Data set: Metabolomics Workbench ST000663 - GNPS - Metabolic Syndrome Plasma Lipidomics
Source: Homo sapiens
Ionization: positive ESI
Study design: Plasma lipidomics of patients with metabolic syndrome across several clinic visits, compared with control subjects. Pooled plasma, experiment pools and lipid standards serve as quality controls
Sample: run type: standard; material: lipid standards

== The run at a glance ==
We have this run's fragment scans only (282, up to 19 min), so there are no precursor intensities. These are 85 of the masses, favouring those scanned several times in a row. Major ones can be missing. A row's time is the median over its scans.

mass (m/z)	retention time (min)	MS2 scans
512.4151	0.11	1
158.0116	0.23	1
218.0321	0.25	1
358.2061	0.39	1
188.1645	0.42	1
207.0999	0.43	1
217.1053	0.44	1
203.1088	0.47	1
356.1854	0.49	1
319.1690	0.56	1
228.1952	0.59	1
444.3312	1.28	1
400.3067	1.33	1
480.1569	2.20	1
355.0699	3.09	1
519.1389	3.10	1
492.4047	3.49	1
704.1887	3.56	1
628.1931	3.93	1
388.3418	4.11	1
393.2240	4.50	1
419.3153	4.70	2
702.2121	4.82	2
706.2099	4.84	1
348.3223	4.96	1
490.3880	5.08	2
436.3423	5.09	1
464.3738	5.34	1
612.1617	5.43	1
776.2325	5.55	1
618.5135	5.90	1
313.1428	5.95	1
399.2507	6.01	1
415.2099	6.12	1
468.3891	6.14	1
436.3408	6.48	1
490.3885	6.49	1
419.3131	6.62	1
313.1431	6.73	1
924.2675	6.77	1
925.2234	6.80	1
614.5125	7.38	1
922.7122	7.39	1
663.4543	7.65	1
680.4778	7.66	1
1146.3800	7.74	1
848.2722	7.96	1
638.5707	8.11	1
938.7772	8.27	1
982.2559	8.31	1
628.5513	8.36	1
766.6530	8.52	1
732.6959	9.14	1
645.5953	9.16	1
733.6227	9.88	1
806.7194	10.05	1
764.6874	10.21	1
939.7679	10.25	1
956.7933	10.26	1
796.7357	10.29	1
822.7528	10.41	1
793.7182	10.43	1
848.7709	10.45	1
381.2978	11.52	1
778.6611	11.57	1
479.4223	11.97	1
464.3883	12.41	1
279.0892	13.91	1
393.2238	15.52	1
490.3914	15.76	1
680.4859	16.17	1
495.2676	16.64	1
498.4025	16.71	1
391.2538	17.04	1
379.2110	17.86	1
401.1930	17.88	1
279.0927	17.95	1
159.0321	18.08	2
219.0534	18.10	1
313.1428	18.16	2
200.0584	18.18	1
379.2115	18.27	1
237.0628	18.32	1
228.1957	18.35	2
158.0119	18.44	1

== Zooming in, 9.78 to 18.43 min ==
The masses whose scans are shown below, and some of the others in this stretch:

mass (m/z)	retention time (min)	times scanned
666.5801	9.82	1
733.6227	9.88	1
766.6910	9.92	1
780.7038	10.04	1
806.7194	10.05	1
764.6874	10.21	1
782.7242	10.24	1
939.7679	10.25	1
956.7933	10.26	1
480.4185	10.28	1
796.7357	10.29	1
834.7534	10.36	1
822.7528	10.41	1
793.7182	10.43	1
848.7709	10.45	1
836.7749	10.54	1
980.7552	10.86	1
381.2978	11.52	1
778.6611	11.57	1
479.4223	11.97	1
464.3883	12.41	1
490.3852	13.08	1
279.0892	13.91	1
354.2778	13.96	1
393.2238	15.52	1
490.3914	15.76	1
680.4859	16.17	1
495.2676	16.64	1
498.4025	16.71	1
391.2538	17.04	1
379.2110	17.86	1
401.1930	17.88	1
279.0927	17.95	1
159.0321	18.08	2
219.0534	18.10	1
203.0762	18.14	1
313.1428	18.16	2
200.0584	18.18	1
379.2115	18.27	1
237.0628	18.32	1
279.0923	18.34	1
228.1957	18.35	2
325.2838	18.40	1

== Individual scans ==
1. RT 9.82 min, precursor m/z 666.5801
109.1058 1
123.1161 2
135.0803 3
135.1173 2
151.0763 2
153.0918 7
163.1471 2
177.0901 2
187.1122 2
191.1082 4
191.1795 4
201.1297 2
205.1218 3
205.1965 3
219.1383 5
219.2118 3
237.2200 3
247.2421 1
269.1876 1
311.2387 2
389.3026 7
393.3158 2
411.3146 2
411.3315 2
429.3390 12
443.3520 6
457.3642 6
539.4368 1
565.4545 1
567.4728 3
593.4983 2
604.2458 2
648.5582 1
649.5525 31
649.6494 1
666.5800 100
C44H76NO3+; most likely C44H72O3 as [M+NH4]+. No structure assigned. Confidence 0.85.
Possible structures for C44H72O3 [M+NH4]+ (probability): CCCCCCCCCCCCCCCC(=O)Oc1cc2c(c(C)c1C)OC(C)(CCC=C(C)CCC=C(C)CCC=C(C)C)CC2 (in silico) (0.18) | other (0.82)
Annotated peaks: 666.5800 C44H76NO3+ (precursor) | 649.5525 C44H73O3+ loss of NH3 | 593.4983 C40H65O3+ loss of C4H11N | 567.4728 C38H63O3+ loss of C6H13N | 457.3642 C30H49O3+ | 443.3520 C29H47O3+ | 429.3390 C28H45O3+ | 393.3158 C28H41O+ | 389.3026 C25H41O3+ | 311.2387 C22H31O+ | 237.2200 C16H29O+ | 219.2118 C16H27+ | 219.1383 C14H19O2+ | 205.1965 C15H25+ | 205.1218 C13H17O2+ | 191.1795 C14H23+ | 191.1082 C12H15O2+ | 187.1122 C13H15O+ | 177.0901 C11H13O2+ | 163.1471 C12H19+ | 153.0918 C9H13O2+ | 151.0763 C9H11O2+ | 135.1173 C10H15+ | 135.0803 C9H11O+ | 123.1161 C9H15+

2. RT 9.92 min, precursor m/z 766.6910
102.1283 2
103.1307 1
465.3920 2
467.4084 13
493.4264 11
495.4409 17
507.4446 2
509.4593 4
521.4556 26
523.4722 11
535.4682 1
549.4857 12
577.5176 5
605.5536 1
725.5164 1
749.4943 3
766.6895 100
Lipid: TG 44:1 (C47H88O6, [M+NH4]+).
Annotated peaks: 766.6895 C47H92NO6+ (precursor) | 605.5536 C39H73O4+ | 577.5176 C37H69O4+ | 549.4857 C35H65O4+ | 523.4722 C33H63O4+ | 521.4556 C33H61O4+ | 509.4593 C32H61O4+ | 507.4446 C32H59O4+ | 495.4409 C31H59O4+ | 493.4264 C31H57O4+ | 467.4084 C29H55O4+ | 465.3920 C29H53O4+ | 102.1283 C6H16N+

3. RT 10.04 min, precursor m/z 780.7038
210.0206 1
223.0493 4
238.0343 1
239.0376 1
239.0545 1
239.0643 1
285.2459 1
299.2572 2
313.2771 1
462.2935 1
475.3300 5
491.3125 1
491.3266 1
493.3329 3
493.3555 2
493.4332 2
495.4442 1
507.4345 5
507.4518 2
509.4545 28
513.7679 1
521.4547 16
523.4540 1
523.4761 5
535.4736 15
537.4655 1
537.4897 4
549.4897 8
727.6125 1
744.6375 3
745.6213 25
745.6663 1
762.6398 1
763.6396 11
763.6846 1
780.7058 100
Level 3: TG 45:1 | C48H90O6 | [M+NH4]+.
Annotated peaks: 780.7058 C48H94NO6+ (precursor) | 745.6663 C48H89O5+ loss of H2O + NH3 | 549.4897 C35H65O4+ | 537.4897 C34H65O4+ | 535.4736 C34H63O4+ | 523.4761 C33H63O4+ | 521.4547 C33H61O4+ | 509.4545 C32H61O4+ | 299.2572 C18H35O3+

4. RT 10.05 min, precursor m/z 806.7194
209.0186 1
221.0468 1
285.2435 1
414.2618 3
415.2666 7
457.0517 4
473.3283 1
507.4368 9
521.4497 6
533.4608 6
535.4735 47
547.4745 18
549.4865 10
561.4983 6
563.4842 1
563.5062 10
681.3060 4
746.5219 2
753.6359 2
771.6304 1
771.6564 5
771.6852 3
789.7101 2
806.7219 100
Level 3: TG 47:2 | C50H92O6 | [M+NH4]+.
Annotated peaks: 806.7219 C50H96NO6+ (precursor) | 771.6852 C50H91O5+ loss of H2O + NH3 | 563.5062 C36H67O4+ | 549.4865 C35H65O4+ | 547.4745 C35H63O4+ | 535.4735 C34H63O4+ | 533.4608 C34H61O4+ | 507.4368 C32H59O4+

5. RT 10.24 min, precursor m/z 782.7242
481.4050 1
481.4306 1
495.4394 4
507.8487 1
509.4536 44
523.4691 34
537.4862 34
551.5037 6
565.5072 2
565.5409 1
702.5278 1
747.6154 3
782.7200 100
Level 3: TG 45:0 | C48H92O6 | [M+NH4]+.
Annotated peaks: 782.7200 C48H96NO6+ (precursor) | 551.5037 C35H67O4+ | 537.4862 C34H65O4+ | 523.4691 C33H63O4+ | 509.4536 C32H61O4+ | 495.4394 C31H59O4+

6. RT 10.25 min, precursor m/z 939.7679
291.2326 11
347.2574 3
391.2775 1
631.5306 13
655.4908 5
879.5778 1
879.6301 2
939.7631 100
Best ion formula, uncertain: C59H103O8+. Confidence 0.66.
Annotated peaks: 939.7631 C59H103O8+ (precursor) | 655.4908 C41H67O6+ | 631.5306 C40H71O5+ | 347.2574 C22H35O3+ | 291.2326 C19H31O2+

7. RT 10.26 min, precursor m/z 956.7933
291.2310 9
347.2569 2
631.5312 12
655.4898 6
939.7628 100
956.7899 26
C59H106NO8+; most likely C59H102O8 as [M+NH4]+. No structure assigned. Confidence 0.75.
Annotated peaks: 956.7899 C59H106NO8+ (precursor) | 939.7628 C59H103O8+ loss of NH3 | 655.4898 C41H67O6+ | 631.5312 C40H71O5+ | 291.2310 C19H31O2+

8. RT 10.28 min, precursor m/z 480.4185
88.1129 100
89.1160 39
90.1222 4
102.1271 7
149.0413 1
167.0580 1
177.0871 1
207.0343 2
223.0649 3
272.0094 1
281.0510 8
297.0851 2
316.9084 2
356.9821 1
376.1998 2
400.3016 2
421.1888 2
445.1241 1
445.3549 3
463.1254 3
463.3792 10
Low-mass fragments fit 102.1271 C6H16N+, 88.1129 C5H14N+. Formula: undetermined. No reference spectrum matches.

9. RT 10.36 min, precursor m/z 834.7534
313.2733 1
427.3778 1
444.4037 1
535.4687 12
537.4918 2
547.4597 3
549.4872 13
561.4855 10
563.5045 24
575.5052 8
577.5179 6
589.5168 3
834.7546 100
Lipid: TG 49:2 (C52H96O6, [M+NH4]+).
Annotated peaks: 834.7546 C52H100NO6+ (precursor) | 589.5168 C38H69O4+ | 577.5179 C37H69O4+ | 575.5052 C37H67O4+ | 563.5045 C36H67O4+ | 561.4855 C36H65O4+ | 549.4872 C35H65O4+ | 537.4918 C34H65O4+ | 535.4687 C34H63O4+ | 427.3778 C26H51O4+ | 313.2733 C19H37O3+

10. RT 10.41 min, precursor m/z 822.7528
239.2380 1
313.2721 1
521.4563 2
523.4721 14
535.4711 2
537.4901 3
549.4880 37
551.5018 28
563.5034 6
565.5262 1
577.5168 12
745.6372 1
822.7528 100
[M+NH4]+ of TG 48:1, C51H96O6 (rule-based lipid annotation).
Annotated peaks: 822.7528 C51H100NO6+ (precursor) | 577.5168 C37H69O4+ | 563.5034 C36H67O4+ | 551.5018 C35H67O4+ | 549.4880 C35H65O4+ | 537.4901 C34H65O4+ | 535.4711 C34H63O4+ | 523.4721 C33H63O4+ | 521.4563 C33H61O4+

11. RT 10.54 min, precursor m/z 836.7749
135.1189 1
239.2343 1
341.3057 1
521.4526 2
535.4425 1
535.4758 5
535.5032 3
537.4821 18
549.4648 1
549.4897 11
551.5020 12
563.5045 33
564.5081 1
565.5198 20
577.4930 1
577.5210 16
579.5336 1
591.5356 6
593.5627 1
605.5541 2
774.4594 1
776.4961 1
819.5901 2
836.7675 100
C52H102NO6+; most likely C52H98O6 as [M+NH4]+. No structure assigned. Confidence 0.98. Likely class: Glycerolipids.
Annotated peaks: 836.7675 C52H102NO6+ (precursor) | 605.5541 C39H73O4+ | 591.5356 C38H71O4+ | 579.5336 C37H71O4+ | 577.5210 C37H69O4+ | 565.5198 C36H69O4+ | 563.5045 C36H67O4+ | 551.5020 C35H67O4+ | 549.4897 C35H65O4+ | 535.5032 C35H67O3+ | 535.4758 C34H63O4+ | 521.4526 C33H61O4+

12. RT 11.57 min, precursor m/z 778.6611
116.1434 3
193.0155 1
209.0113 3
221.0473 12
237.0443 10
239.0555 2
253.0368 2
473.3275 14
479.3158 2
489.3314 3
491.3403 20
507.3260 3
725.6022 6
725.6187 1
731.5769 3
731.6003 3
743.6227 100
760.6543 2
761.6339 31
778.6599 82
Precursor loses NH3 to 761.6339, H2O + NH3 to 743.6227. Formula: undetermined. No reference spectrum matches.

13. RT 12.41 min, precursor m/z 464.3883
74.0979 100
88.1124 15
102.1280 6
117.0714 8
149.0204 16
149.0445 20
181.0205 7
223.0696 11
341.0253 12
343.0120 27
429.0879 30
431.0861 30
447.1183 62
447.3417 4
Low-mass fragments fit 102.1280 C6H16N+, 88.1124 C5H14N+, 74.0979 C4H12N+. Formula: undetermined. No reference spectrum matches.

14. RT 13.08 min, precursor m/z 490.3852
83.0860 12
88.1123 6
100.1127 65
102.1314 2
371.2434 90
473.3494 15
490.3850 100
Low-mass fragments fit 100.1127 C6H14N+, 88.1123 C5H14N+, 83.0860 C6H11+. Formula: undetermined. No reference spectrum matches.

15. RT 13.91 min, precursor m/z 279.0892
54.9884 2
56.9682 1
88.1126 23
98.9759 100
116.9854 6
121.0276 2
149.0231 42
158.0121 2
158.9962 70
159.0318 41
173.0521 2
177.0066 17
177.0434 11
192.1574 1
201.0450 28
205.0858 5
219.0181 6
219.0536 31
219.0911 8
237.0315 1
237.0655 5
Reads as metal adduct ion. Confidence 0.56.

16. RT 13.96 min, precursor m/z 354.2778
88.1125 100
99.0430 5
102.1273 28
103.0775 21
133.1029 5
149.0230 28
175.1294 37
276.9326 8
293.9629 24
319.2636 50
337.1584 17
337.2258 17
Low-mass fragments fit 102.1273 C6H16N+, 88.1125 C5H14N+. Formula: undetermined. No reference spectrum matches.

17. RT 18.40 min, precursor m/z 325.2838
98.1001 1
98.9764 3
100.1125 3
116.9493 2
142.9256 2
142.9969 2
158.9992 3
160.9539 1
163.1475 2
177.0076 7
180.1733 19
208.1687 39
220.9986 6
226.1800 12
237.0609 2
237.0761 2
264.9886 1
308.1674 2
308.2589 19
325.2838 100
Composition C19H37N2O2+; not identified further. Confidence 0.99.
Annotated peaks: 325.2838 C19H37N2O2+ (precursor) | 308.2589 C19H34NO2+ loss of NH3 | 226.1800 C13H24NO2+ loss of C6H13N | 208.1687 C13H22NO+ | 180.1733 C12H22N+ | 163.1475 C12H19+ | 100.1125 C6H14N+

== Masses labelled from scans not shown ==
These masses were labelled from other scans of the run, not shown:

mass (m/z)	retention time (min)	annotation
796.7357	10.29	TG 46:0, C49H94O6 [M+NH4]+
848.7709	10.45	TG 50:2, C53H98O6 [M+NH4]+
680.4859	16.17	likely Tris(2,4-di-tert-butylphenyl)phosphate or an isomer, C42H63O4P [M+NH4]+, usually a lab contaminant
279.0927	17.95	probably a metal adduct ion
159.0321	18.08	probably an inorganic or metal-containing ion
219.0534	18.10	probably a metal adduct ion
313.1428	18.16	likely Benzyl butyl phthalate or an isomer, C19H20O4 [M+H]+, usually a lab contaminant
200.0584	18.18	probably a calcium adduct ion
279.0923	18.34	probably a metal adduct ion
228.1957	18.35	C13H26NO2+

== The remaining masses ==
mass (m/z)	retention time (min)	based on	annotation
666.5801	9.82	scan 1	probably C44H72O3 [M+NH4]+
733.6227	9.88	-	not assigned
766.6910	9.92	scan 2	TG 44:1, C47H88O6 [M+NH4]+
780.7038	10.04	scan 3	TG 45:1, C48H90O6 [M+NH4]+
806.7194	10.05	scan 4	TG 47:2, C50H92O6 [M+NH4]+
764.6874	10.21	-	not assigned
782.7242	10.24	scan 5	TG 45:0, C48H92O6 [M+NH4]+
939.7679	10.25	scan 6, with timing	probably [M+H]+ of the molecule that gives 956.7933 (C59H102O8)
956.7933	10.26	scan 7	probably C59H102O8 [M+NH4]+
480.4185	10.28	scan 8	not assigned
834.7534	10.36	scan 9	TG 49:2, C52H96O6 [M+NH4]+
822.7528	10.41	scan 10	TG 48:1, C51H96O6 [M+NH4]+
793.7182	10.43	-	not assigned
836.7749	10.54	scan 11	probably C52H98O6 [M+NH4]+
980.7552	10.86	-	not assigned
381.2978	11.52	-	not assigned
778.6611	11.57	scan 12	not assigned
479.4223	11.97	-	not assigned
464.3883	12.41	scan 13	not assigned
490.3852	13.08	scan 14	not assigned
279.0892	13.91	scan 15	probably a metal adduct ion
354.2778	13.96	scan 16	not assigned
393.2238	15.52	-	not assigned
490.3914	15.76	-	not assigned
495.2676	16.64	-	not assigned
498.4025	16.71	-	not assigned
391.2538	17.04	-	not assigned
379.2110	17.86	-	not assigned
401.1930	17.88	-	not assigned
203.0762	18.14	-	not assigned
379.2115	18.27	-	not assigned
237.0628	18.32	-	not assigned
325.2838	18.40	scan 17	C19H37N2O2+

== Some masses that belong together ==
- At 10.26 min, 2 masses probably come from one molecule, C59H102O8: 956.7933 [M+NH4]+ and 939.7679 [M+H]+.